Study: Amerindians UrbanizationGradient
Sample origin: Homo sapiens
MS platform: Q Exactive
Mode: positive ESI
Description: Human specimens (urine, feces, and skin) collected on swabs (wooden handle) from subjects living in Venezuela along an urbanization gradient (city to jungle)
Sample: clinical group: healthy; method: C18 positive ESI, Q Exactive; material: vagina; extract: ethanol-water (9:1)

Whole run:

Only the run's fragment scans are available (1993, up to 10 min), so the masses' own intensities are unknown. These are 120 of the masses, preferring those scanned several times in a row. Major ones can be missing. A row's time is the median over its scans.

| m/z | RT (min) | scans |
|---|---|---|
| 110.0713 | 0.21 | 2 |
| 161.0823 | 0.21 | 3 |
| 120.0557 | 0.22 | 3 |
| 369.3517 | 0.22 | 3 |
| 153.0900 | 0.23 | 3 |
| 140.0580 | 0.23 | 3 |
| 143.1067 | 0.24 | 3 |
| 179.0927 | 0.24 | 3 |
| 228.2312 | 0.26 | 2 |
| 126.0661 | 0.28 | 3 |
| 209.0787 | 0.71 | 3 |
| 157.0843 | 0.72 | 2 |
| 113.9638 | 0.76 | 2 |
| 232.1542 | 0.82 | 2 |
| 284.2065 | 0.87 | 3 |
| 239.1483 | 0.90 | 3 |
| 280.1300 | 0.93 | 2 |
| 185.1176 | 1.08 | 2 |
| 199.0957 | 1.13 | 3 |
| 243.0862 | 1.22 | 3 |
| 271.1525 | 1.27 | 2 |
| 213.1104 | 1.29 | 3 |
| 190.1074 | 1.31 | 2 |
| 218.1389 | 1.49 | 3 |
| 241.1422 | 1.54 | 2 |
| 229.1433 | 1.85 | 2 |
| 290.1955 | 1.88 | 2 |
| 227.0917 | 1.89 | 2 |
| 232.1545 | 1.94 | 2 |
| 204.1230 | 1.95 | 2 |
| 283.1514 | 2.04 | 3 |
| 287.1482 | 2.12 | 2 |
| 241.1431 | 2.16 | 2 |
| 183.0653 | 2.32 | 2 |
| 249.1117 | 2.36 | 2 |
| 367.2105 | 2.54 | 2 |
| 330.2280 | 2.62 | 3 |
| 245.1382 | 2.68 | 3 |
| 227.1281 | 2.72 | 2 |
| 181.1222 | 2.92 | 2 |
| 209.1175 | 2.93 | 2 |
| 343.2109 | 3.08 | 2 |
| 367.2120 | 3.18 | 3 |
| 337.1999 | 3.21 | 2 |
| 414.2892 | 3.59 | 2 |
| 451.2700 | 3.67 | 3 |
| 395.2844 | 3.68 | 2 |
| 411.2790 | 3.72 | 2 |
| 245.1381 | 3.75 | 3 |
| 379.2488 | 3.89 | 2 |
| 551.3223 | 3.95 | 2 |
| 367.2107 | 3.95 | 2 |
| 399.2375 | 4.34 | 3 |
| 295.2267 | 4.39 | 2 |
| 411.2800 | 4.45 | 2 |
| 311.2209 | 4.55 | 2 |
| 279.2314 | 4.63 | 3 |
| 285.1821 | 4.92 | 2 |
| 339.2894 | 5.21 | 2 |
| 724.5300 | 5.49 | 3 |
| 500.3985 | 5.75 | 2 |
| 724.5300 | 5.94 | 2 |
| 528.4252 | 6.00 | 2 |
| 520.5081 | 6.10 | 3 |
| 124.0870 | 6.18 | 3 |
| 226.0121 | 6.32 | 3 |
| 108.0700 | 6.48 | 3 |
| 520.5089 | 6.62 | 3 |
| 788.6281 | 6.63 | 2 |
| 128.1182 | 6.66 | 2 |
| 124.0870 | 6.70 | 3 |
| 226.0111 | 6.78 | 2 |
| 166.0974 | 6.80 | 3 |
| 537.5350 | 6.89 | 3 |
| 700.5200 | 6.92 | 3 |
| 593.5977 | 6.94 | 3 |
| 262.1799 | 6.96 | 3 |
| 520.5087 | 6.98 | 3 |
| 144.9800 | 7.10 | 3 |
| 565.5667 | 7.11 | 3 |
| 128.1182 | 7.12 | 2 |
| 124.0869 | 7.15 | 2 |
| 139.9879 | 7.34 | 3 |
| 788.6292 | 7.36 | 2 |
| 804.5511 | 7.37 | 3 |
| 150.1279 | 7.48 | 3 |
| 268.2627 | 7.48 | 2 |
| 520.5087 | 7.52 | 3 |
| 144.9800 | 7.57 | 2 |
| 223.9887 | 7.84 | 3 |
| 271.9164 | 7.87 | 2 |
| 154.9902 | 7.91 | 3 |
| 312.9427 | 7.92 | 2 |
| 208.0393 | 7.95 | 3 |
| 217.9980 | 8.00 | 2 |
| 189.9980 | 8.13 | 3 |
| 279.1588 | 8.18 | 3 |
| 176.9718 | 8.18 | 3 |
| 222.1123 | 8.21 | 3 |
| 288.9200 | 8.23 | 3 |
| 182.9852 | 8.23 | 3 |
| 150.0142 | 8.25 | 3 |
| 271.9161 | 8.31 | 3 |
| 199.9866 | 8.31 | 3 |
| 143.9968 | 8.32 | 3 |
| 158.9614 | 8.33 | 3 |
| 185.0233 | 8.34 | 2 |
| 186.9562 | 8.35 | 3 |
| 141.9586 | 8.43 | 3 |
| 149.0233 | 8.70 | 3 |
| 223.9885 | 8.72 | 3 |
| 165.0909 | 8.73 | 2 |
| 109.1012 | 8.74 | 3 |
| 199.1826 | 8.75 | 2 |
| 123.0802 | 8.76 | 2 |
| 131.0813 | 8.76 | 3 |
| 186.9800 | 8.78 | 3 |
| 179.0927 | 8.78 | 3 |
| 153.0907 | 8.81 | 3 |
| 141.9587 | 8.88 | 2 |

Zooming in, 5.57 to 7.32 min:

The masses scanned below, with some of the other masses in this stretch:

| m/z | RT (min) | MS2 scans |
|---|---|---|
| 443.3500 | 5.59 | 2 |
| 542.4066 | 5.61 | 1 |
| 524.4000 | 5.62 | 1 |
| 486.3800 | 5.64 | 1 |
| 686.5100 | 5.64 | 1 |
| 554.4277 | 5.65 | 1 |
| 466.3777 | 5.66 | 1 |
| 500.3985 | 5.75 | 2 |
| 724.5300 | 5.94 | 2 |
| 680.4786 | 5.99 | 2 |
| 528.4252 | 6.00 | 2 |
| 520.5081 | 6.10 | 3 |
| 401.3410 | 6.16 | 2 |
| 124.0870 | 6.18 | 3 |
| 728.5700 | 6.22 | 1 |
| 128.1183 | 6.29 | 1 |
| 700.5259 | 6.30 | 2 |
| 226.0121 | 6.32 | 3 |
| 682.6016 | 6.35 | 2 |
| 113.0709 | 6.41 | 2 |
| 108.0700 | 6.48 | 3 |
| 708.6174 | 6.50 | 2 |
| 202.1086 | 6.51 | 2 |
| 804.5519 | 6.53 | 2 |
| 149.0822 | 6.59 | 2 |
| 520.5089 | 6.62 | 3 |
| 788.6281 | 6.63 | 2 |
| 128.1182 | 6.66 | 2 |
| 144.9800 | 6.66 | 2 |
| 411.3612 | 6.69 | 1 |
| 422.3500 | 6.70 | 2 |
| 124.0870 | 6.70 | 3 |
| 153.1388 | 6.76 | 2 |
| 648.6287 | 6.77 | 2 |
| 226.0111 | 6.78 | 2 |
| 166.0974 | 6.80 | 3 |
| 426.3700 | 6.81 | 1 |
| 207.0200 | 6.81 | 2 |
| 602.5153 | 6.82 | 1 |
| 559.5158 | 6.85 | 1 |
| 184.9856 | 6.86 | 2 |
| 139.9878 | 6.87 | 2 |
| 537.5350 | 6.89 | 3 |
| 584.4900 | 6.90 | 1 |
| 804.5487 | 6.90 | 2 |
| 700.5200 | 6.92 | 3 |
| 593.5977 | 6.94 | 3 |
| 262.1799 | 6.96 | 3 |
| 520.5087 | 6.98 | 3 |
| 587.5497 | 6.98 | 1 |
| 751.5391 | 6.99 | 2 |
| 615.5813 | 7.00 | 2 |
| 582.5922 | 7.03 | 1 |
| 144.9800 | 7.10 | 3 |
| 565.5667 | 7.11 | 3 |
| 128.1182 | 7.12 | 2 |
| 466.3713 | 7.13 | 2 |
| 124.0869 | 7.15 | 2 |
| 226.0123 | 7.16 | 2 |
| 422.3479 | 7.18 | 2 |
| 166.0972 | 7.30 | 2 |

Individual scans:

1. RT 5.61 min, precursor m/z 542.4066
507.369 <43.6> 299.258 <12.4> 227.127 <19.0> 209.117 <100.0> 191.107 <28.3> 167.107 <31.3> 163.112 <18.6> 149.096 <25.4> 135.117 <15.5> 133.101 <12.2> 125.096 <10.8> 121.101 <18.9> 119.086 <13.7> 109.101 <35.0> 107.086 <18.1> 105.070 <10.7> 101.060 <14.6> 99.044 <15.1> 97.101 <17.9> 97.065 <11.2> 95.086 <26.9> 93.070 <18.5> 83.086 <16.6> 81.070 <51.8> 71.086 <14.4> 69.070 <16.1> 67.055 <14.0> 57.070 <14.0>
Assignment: Best ion formula, uncertain: C30H56NO7+. This scan alone may not settle the call.
Assigned peaks:
- 507.369 C30H51O6+
- 299.258 C18H35O3+
- 227.127 C12H19O4+
- 209.117 C12H17O3+
- 191.107 C12H15O2+
- 167.107 C10H15O2+
- 163.112 C11H15O+
- 149.096 C10H13O+
- 135.117 C10H15+
- 119.086 C9H11+
- 109.101 C8H13+
- 107.086 C8H11+
- 105.070 C8H9+
- 101.060 C5H9O2+
- 99.044 C5H7O2+
- 97.101 C7H13+
- 97.065 C6H9O+
- 95.086 C7H11+
- 93.070 C7H9+
- 83.086 C6H11+
- 81.070 C6H9+
- 71.086 C5H11+
- 69.070 C5H9+
- 67.055 C5H7+
- 57.070 C4H9+
Candidates for C30H52O7 [M+NH4]+, with the chance of each:
- Cubensic acid, CCC(C)CC(C=C(C)C(O)C(C)C=CC(O)C(C)C=CC(O)C(C)C=C(C)C(O)C(C)C(=O)O)CO (8%)
- C=CC(C=C(O)C(O)C(C)C=CC(O)C(C)CCC(O)C(C)C=C(C)C(O)C(C)C(=O)O)CC(C)CC (8%)
- none of these (84%)

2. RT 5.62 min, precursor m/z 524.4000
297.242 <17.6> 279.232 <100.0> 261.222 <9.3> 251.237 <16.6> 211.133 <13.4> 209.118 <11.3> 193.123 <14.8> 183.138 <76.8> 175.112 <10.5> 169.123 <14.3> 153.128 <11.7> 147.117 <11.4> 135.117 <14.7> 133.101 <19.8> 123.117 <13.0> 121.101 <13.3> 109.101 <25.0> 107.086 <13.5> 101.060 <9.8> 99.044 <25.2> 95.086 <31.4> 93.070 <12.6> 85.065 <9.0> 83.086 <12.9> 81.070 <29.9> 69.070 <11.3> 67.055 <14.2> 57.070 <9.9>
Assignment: By mass alone: 153.128 C10H17O+, 147.117 C11H15+, 135.117 C10H15+, 123.117 C9H15+, 109.101 C8H13+, 107.086 C8H11+, 101.060 C5H9O2+, 95.086 C7H11+, 93.070 C7H9+, 85.065 C5H9O+, 83.086 C6H11+, 81.070 C6H9+, 69.070 C5H9+, 67.055 C5H7+, 57.070 C4H9+. Formula: undetermined. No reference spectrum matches.

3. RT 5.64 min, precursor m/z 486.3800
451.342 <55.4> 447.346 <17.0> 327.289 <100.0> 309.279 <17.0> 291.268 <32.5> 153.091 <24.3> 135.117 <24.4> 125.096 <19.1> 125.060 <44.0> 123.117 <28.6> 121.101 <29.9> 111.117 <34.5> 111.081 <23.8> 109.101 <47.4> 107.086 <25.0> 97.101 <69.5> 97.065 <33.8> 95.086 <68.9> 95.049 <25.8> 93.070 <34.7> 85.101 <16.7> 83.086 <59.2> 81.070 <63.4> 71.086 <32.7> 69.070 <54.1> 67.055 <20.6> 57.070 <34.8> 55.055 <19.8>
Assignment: Best ion formula, uncertain: C27H52NO6+.
Assigned peaks:
- 451.342 C27H47O5+
- 327.289 C20H39O3+
- 309.279 C20H37O2+
- 291.268 C20H35O+
- 153.091 C9H13O2+
- 135.117 C10H15+
- 125.060 C7H9O2+
- 123.117 C9H15+
- 111.117 C8H15+
- 111.081 C7H11O+
- 109.101 C8H13+
- 107.086 C8H11+
- 97.101 C7H13+
- 97.065 C6H9O+
- 95.086 C7H11+
- 95.049 C6H7O+
- 93.070 C7H9+
- 85.101 C6H13+
- 83.086 C6H11+
- 81.070 C6H9+
- 71.086 C5H11+
- 69.070 C5H9+
- 67.055 C5H7+
- 57.070 C4H9+
- 55.055 C4H7+

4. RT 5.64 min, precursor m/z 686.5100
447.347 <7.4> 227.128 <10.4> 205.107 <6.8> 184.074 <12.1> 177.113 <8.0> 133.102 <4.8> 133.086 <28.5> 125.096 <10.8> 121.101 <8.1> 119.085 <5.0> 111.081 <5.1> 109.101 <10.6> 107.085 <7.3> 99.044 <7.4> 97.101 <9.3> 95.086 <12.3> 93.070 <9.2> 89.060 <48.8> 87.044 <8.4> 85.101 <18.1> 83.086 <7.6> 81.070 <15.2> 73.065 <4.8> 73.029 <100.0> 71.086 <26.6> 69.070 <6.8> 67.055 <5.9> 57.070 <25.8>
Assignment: Best ion formula, uncertain: C38H73NO7P+. Another ion of the same compound would help confirm this.
Assigned peaks:
- 447.347 C28H47O4+
- 227.128 C12H19O4+
- 184.074 C5H15NO4P+
- 119.085 C9H11+
- 111.081 C7H11O+
- 109.101 C8H13+
- 107.085 C8H11+
- 99.044 C5H7O2+
- 97.101 C7H13+
- 95.086 C7H11+
- 93.070 C7H9+
- 87.044 C4H7O2+
- 85.101 C6H13+
- 83.086 C6H11+
- 81.070 C6H9+
- 73.065 C4H9O+
- 73.029 C3H5O2+
- 71.086 C5H11+
- 69.070 C5H9+
- 67.055 C5H7+
- 57.070 C4H9+

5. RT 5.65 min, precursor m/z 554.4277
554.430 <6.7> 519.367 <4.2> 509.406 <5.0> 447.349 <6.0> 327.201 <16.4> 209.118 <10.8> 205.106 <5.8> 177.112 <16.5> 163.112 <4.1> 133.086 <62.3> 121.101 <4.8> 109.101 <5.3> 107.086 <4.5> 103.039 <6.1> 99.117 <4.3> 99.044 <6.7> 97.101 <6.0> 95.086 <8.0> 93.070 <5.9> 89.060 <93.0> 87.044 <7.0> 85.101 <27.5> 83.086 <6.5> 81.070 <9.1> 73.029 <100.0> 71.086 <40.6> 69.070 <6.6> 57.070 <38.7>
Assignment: Ion C28H60NO9+, likely [M+NH4]+ of C28H56O9; structure open. This scan alone may not settle the call.
Assigned peaks:
- 554.430 precursor
- 509.406 C27H57O8+
- 327.201 C14H31O8+
- 209.118 C12H17O3+
- 205.106 C9H17O5+
- 177.112 C8H17O4+
- 163.112 C11H15O+
- 109.101 C8H13+
- 107.086 C8H11+
- 103.039 C4H7O3+
- 99.117 C7H15+
- 99.044 C5H7O2+
- 97.101 C7H13+
- 95.086 C7H11+
- 93.070 C7H9+
- 89.060 C4H9O2+
- 87.044 C4H7O2+
- 85.101 C6H13+
- 83.086 C6H11+
- 81.070 C6H9+
- 73.029 C3H5O2+
- 71.086 C5H11+
- 69.070 C5H9+
- 57.070 C4H9+
Candidates for C28H56O9 [M+NH4]+, with the chance of each:
- CCCCCCCCCCCCCC(=O)OCCOCCOCCOCCOCCOCCOCCO (21%)
- none of these (79%)

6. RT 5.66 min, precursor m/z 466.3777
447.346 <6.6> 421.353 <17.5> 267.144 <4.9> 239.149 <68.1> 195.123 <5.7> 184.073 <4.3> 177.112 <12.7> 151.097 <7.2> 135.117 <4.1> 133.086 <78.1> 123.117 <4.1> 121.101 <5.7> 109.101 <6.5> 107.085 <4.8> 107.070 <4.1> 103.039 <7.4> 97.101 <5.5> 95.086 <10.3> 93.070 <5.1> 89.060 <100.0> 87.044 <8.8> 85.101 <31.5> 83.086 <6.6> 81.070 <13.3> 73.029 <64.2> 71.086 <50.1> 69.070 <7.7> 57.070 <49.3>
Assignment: By mass alone: 109.101 C8H13+, 103.039 C4H7O3+, 97.101 C7H13+, 95.086 C7H11+, 93.070 C7H9+, 89.060 C4H9O2+, 87.044 C4H7O2+, 85.101 C6H13+, 83.086 C6H11+, 81.070 C6H9+, 73.029 C3H5O2+, 71.086 C5H11+, 69.070 C5H9+, 57.070 C4H9+. Possible markers: 89.060 (polyethylene glycol unit). Formula: undetermined. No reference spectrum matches.

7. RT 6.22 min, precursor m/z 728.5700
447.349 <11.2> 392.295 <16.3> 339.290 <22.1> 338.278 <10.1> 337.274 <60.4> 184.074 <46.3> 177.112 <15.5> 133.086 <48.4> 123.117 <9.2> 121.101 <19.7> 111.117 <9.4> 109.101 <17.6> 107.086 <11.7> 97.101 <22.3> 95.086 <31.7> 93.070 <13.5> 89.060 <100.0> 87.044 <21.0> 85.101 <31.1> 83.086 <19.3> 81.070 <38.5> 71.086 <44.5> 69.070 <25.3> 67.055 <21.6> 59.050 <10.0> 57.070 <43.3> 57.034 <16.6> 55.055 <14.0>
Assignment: By mass alone: 123.117 C9H15+, 111.117 C8H15+, 109.101 C8H13+, 107.086 C8H11+, 97.101 C7H13+, 95.086 C7H11+, 93.070 C7H9+, 89.060 C4H9O2+, 87.044 C4H7O2+, 85.101 C6H13+, 83.086 C6H11+, 81.070 C6H9+, 71.086 C5H11+, 69.070 C5H9+, 67.055 C5H7+, 59.050 C3H7O+, 57.070 C4H9+, 57.034 C3H5O+, 55.055 C4H7+. Possible markers: 89.060 (polyethylene glycol unit). Candidate ion formulas, none certain: C41H78NO9+ 0.35. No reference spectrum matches.

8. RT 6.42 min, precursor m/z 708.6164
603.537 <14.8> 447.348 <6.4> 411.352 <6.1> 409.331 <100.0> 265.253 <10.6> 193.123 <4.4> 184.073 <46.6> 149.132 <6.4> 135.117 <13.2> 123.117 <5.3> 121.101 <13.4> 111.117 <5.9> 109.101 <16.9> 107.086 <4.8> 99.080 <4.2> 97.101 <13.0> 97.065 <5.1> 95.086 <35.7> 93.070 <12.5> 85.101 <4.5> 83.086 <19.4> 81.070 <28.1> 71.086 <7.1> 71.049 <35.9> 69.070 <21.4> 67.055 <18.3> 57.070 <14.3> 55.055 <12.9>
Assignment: By mass alone: 149.132 C11H17+, 135.117 C10H15+, 123.117 C9H15+, 111.117 C8H15+, 109.101 C8H13+, 97.101 C7H13+, 95.086 C7H11+, 93.070 C7H9+, 83.086 C6H11+, 81.070 C6H9+, 71.086 C5H11+, 71.049 C4H7O+, 69.070 C5H9+, 67.055 C5H7+, 57.070 C4H9+, 55.055 C4H7+. Formula: undetermined. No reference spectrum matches.

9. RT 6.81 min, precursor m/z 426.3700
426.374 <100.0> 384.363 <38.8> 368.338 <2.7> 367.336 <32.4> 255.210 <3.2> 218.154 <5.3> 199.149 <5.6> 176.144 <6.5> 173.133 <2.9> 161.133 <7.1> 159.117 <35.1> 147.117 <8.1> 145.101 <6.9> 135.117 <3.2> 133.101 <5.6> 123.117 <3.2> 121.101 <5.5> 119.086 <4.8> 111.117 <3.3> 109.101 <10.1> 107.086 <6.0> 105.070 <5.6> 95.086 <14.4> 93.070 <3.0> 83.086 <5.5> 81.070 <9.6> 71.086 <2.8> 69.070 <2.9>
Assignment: Best ion formula, uncertain: C29H48NO+. Likely class: Steroids and steroid derivatives.
Assigned peaks:
- 426.374 precursor
- 384.363 C27H46N+
- 367.336 C27H43+
- 255.210 C19H27+
- 218.154 C14H20NO+
- 199.149 C15H19+
- 176.144 C12H18N+
- 173.133 C13H17+
- 161.133 C12H17+
- 159.117 C12H15+
- 147.117 C11H15+
- 145.101 C11H13+
- 135.117 C10H15+
- 123.117 C9H15+
- 119.086 C9H11+
- 111.117 C8H15+
- 109.101 C8H13+
- 107.086 C8H11+
- 105.070 C8H9+
- 95.086 C7H11+
- 93.070 C7H9+
- 83.086 C6H11+
- 81.070 C6H9+
- 71.086 C5H11+
- 69.070 C5H9+
Candidates, with the chance of each:
- CC(=O)NC1CCC2(C)C(=CC=C3C2CCC2(C)C3CCC2C(C)CCCC(C)C)C1 as [M+H]+ (7%)
- CC(=O)NC1CC2C3CCC(C(C)CCCC(C)C)C3(C)CCC2C2(C)CCC(O)CC12O as [M+H-2H2O]+ (4%)
- none of these (89%)

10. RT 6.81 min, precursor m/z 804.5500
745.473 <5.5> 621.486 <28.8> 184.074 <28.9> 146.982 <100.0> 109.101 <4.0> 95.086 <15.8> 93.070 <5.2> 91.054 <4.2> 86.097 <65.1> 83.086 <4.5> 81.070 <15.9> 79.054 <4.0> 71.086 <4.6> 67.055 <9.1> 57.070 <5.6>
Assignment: Ion C44H80NNaO8P+, likely [M+Na]+ of C44H80NO8P; structure open. Likely class: Glycerophospholipids.
Assigned peaks:
- 146.982 C2H5NaO4P+
- 109.101 C8H13+
- 95.086 C7H11+
- 93.070 C7H9+
- 91.054 C7H7+
- 86.097 C5H12N+
- 83.086 C6H11+
- 81.070 C6H9+
- 79.054 C6H7+
- 71.086 C5H11+
- 67.055 C5H7+
- 57.070 C4H9+

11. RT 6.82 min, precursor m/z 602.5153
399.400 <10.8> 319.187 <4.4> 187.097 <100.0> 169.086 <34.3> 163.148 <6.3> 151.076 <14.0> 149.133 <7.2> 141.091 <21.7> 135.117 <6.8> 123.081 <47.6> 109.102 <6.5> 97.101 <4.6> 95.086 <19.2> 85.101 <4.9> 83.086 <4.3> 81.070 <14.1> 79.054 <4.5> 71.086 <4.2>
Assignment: Ion C38H68NO4+, likely [M+NH4]+ of C38H64O4; structure open.
Assigned peaks:
- 399.400 C29H51+
- 187.097 C9H15O4+
- 169.086 C9H13O3+
- 163.148 C12H19+
- 151.076 C9H11O2+
- 149.133 C11H17+
- 141.091 C8H13O2+
- 135.117 C10H15+
- 109.102 C8H13+
- 97.101 C7H13+
- 95.086 C7H11+
- 85.101 C6H13+
- 83.086 C6H11+
- 81.070 C6H9+
- 79.054 C6H7+
- 71.086 C5H11+

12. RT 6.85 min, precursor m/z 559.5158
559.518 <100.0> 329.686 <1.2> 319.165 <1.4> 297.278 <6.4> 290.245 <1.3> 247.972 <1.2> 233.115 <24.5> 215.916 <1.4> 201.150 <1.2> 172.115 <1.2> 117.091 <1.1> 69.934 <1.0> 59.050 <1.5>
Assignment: The ion is C34H68N2NaO2+. Another ion of the same compound would help confirm this.

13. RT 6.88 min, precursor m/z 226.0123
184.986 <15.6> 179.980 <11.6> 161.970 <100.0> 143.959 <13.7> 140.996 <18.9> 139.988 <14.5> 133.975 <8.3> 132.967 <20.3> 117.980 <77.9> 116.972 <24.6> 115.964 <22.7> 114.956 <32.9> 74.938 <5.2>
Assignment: Likely inorganic or metal-containing ion.

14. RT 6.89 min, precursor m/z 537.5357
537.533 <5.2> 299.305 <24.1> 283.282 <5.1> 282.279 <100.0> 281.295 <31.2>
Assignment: [M+H]+ of C34H68N2O2; a weak lead is N-[2-(hexadecanoylamino)ethyl]hexadecanamide, CCCCCCCCCCCCCCCC(=O)NCCNC(=O)CCCCCCCCCCCCCCC or something close to it. Likely class: Fatty Acyls.
Assigned peaks:
- 537.533 precursor
- 299.305 C18H39N2O+
- 282.279 C18H36NO+
- 281.295 C18H37N2+

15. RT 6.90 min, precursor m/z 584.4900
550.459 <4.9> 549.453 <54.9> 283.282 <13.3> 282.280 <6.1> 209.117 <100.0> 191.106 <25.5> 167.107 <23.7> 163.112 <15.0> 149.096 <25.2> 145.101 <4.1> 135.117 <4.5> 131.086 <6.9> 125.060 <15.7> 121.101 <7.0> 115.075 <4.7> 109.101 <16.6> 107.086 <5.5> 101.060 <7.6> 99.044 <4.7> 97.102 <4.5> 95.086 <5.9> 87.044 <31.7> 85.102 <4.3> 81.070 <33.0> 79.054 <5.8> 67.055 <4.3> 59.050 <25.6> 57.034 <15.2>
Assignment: Losses from the precursor: H2O + NH3 to 549.453. Candidate ion formulas, none certain: C34H66NO6+ 0.62. If right, neutral C34H62O6, [M+NH4]+. Assuming C34H66NO6+: assigned product ions: 549.453 C34H61O5+, 282.280 C18H36NO+, 209.117 C12H17O3+, 191.106 C12H15O2+, 167.107 C10H15O2+, 163.112 C11H15O+, 149.096 C10H13O+, 145.101 C11H13+, 135.117 C10H15+, 131.086 C10H11+, 125.060 C7H9O2+, 115.075 C6H11O2+, 109.101 C8H13+, 107.086 C8H11+, 101.060 C5H9O2+, 99.044 C5H7O2+, 97.102 C7H13+, 95.086 C7H11+, 87.044 C4H7O2+, 85.102 C6H13+, 81.070 C6H9+, 79.054 C6H7+, 67.055 C5H7+, 59.050 C3H7O+, 57.034 C3H5O+. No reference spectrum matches.

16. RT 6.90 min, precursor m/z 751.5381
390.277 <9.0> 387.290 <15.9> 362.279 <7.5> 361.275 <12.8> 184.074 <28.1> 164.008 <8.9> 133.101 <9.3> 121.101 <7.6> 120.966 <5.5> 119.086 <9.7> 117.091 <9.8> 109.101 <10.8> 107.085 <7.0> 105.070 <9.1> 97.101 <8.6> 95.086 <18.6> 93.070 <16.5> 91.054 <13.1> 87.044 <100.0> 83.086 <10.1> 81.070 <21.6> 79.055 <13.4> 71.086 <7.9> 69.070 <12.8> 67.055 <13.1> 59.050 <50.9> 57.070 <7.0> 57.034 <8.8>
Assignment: By mass alone: 119.086 C9H11+, 109.101 C8H13+, 107.085 C8H11+, 105.070 C8H9+, 97.101 C7H13+, 95.086 C7H11+, 93.070 C7H9+, 91.054 C7H7+, 87.044 C4H7O2+, 83.086 C6H11+, 81.070 C6H9+, 79.055 C6H7+, 71.086 C5H11+, 69.070 C5H9+, 67.055 C5H7+, 59.050 C3H7O+, 57.070 C4H9+, 57.034 C3H5O+. Candidate ion formulas, none certain: C43H75O10+ 0.17. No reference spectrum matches.

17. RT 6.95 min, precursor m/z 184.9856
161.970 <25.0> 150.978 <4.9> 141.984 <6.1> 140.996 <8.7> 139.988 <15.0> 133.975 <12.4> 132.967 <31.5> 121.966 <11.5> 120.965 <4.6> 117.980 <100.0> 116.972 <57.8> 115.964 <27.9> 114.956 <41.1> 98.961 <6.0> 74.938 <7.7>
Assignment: Likely inorganic or metal-containing ion.

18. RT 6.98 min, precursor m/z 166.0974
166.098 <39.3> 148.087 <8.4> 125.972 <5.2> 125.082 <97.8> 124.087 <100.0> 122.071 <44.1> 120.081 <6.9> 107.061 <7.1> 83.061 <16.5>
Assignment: Ion C8H12N3O+, likely [M+H]+ of C8H11N3O; structure open.
Assigned peaks:
- 166.098 precursor
- 148.087 C8H10N3+
- 124.087 C6H10N3+
- 122.071 C6H8N3+
- 107.061 C6H7N2+
- 83.061 C4H7N2+
Candidates for C8H11N3O [M+H]+, with the chance of each:
- N-[(2-methylpyrimidin-4-yl)methyl]acetamide, CC(=O)NCc1ccnc(C)n1 (5%)
- CC(=O)Cc1cnc(C)nc1N (in silico) (5%)
- Cc1ncc(CCC=O)c(N)n1 (in silico) (3%)
- none of these (87%)

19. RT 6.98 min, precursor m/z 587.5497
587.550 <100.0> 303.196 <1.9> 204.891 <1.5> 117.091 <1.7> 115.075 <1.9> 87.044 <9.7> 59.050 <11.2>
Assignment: [M+Na]+ of C36H72N2O2; a weak lead is N-[2-(hexadecanoylamino)ethyl]octadecanamide, CCCCCCCCCCCCCCCCCC(=O)NCCNC(=O)CCCCCCCCCCCCCCC or something close to it. Another ion of the same compound would help confirm this.
Assigned peaks:
- 587.550 precursor
- 117.091 C6H13O2+
- 115.075 C6H11O2+
- 87.044 C4H7O2+
- 59.050 C3H7O+

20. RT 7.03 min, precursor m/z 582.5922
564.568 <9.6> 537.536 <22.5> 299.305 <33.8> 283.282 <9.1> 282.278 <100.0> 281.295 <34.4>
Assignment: Elutes with scan 19, and together they fit one molecule, C36H72N2O2, as [M+Na]+ there and [M+NH4]+ here. So this ion is probably C36H76N3O2+.
Assigned peaks:
- 537.536 C34H69N2O2+
- 299.305 C18H39N2O+
- 282.278 C18H36NO+
- 281.295 C18H37N2+
Candidates for C36H72N2O2 [M+NH4]+, with the chance of each:
- N-[2-(hexadecanoylamino)ethyl]octadecanamide, CCCCCCCCCCCCCCCCCC(=O)NCCNC(=O)CCCCCCCCCCCCCCC (16%)
- none of these (84%)

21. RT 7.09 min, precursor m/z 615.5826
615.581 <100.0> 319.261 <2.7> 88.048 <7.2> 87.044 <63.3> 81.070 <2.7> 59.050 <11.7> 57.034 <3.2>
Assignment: [M+Na]+ of C38H76N2O2; a weak lead is CCCCCCCCCCCCCCCCCC(=O)NCCNC(=O)CCCCCCCCCCCCCCCCC or something close to it. Another ion of the same compound would help confirm this.
Assigned peaks:
- 615.581 precursor
- 319.261 C19H36NaO2+
- 87.044 C4H7O2+
- 81.070 C6H9+
- 59.050 C3H7O+
- 57.034 C3H5O+

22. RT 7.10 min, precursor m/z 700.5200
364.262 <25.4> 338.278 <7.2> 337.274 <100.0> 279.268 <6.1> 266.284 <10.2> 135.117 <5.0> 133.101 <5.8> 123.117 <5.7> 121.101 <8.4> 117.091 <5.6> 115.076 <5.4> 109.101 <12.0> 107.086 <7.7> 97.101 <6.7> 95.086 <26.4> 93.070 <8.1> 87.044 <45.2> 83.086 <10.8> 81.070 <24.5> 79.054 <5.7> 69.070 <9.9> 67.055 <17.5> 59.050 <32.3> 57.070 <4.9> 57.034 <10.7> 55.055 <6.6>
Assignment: By mass alone: 135.117 C10H15+, 123.117 C9H15+, 115.076 C6H11O2+, 109.101 C8H13+, 107.086 C8H11+, 97.101 C7H13+, 95.086 C7H11+, 93.070 C7H9+, 87.044 C4H7O2+, 83.086 C6H11+, 81.070 C6H9+, 79.054 C6H7+, 69.070 C5H9+, 67.055 C5H7+, 59.050 C3H7O+, 57.034 C3H5O+, 55.055 C4H7+. Candidate ion formulas, none certain: C35H74NO12+ 0.15. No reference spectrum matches.

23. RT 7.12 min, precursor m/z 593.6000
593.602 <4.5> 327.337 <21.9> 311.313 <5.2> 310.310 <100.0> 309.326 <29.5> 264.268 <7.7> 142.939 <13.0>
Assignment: Appears at about the same time as scan 21, and together they fit one molecule, C38H76N2O2, as [M+Na]+ there and [M+H]+ here. [M+H]+ of C38H76N2O2; probably CCCCCCCCCCCCCCCCCC(=O)NCCNC(=O)CCCCCCCCCCCCCCCCC or a near isomer.
Assigned peaks:
- 593.602 precursor
- 327.337 C20H43N2O+
- 310.310 C20H40NO+
- 309.326 C20H41N2+
- 264.268 C18H34N+

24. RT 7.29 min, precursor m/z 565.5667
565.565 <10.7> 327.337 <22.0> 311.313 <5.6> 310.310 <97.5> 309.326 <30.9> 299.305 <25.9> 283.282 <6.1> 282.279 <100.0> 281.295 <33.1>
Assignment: [M+H]+ of C36H72N2O2; probably N-[2-(hexadecanoylamino)ethyl]octadecanamide, CCCCCCCCCCCCCCCCCC(=O)NCCNC(=O)CCCCCCCCCCCCCCC or a near isomer. Likely class: Fatty Acyls.
Assigned peaks:
- 565.565 precursor
- 327.337 C20H43N2O+
- 310.310 C20H40NO+
- 309.326 C20H41N2+
- 299.305 C18H39N2O+
- 282.279 C18H36NO+
- 281.295 C18H37N2+

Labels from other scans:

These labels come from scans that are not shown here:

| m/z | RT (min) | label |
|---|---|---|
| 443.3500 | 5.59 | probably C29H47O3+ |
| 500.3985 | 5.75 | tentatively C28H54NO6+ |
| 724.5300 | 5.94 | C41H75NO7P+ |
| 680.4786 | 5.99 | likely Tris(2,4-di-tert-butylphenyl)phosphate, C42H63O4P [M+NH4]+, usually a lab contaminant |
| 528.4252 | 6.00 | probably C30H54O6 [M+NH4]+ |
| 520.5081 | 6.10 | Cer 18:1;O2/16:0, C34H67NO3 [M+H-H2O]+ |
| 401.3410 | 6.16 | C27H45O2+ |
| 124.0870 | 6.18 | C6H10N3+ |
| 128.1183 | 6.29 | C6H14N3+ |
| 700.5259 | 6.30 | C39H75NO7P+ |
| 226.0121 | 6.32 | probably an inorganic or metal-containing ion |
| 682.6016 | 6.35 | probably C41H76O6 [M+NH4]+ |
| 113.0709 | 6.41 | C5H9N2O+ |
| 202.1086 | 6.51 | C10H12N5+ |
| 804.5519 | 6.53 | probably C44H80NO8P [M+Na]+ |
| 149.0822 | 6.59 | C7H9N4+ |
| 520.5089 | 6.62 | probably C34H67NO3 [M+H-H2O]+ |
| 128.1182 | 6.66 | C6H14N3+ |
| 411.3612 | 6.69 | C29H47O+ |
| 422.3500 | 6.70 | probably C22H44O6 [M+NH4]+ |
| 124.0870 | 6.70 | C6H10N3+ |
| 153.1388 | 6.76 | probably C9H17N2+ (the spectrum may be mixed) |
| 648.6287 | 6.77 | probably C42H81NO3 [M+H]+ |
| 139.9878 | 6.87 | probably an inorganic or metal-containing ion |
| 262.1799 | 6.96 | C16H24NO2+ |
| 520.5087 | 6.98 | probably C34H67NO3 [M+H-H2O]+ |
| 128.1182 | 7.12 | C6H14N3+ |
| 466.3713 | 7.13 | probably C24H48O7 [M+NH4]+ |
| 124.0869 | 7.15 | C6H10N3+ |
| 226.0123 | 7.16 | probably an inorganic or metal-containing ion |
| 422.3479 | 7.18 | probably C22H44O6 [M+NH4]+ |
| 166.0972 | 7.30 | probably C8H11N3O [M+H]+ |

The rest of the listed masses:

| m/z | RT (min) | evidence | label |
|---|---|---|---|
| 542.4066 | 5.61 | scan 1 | tentatively C30H56NO7+ |
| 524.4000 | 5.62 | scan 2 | no label |
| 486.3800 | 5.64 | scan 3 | tentatively C27H52NO6+ |
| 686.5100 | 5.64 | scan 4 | tentatively C38H73NO7P+, in a PEG-type series, so probably a contaminant |
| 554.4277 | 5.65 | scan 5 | probably C28H56O9 [M+NH4]+, in a PEG-type series, so probably a contaminant |
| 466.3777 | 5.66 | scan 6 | no label |
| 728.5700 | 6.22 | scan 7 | no label |
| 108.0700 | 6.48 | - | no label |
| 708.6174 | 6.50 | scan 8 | no label |
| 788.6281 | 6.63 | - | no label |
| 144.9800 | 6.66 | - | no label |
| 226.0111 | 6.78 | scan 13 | probably an inorganic or metal-containing ion |
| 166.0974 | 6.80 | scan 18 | probably C8H11N3O [M+H]+ |
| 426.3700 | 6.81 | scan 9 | tentatively C29H48NO+ |
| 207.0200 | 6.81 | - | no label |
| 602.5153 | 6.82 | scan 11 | probably C38H64O4 [M+NH4]+ |
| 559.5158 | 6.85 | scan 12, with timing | probably [M+Na]+ of the molecule that gives 537.5350 (tentatively N-[2-(hexadecanoylamino)ethyl]hexadecanamide or an isomer), usually a lab contaminant |
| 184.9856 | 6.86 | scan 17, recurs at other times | probably an inorganic or metal-containing ion (perhaps background, or a peak's tail) |
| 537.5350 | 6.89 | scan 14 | tentatively N-[2-(hexadecanoylamino)ethyl]hexadecanamide or an isomer, C34H68N2O2 [M+H]+, usually a lab contaminant |
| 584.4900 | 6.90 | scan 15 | no label |
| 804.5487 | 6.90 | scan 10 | probably C44H80NO8P [M+Na]+ |
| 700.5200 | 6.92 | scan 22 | no label |
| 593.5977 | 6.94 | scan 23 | likely CCCCCCCCCCCCCCCCCC(=O)NCCNC(=O)CCCCCCCCCCCCCCCCC or an isomer, C38H76N2O2 [M+H]+, usually a lab contaminant |
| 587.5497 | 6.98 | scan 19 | tentatively N-[2-(hexadecanoylamino)ethyl]octadecanamide or an isomer, C36H72N2O2 [M+Na]+, usually a lab contaminant |
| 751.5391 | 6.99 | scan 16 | no label |
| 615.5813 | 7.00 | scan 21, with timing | probably [M+Na]+ of the molecule that gives 593.5977 (C38H76N2O2), usually a lab contaminant |
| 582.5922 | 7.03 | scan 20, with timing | probably [M+NH4]+ of the molecule that gives 565.5667 (likely N-[2-(hexadecanoylamino)ethyl]octadecanamide or an isomer), usually a lab contaminant |
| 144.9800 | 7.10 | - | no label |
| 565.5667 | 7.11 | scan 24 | likely N-[2-(hexadecanoylamino)ethyl]octadecanamide or an isomer, C36H72N2O2 [M+H]+, usually a lab contaminant |

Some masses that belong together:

- At 6.89 min, 2 masses probably come from one molecule, tentatively N-[2-(hexadecanoylamino)ethyl]hexadecanamide or an isomer (C34H68N2O2), usually a lab contaminant: 537.5350 [M+H]+ and 559.5158 [M+Na]+.
- At 6.94 min, 2 masses probably come from one molecule, likely CCCCCCCCCCCCCCCCCC(=O)NCCNC(=O)CCCCCCCCCCCCCCCCC or an isomer (C38H76N2O2), usually a lab contaminant: 593.5977 [M+H]+ and 615.5813 [M+Na]+.
- At 7.11 min, 2 masses probably come from one molecule, likely N-[2-(hexadecanoylamino)ethyl]octadecanamide or an isomer (C36H72N2O2), usually a lab contaminant: 565.5667 [M+H]+ and 582.5922 [M+NH4]+.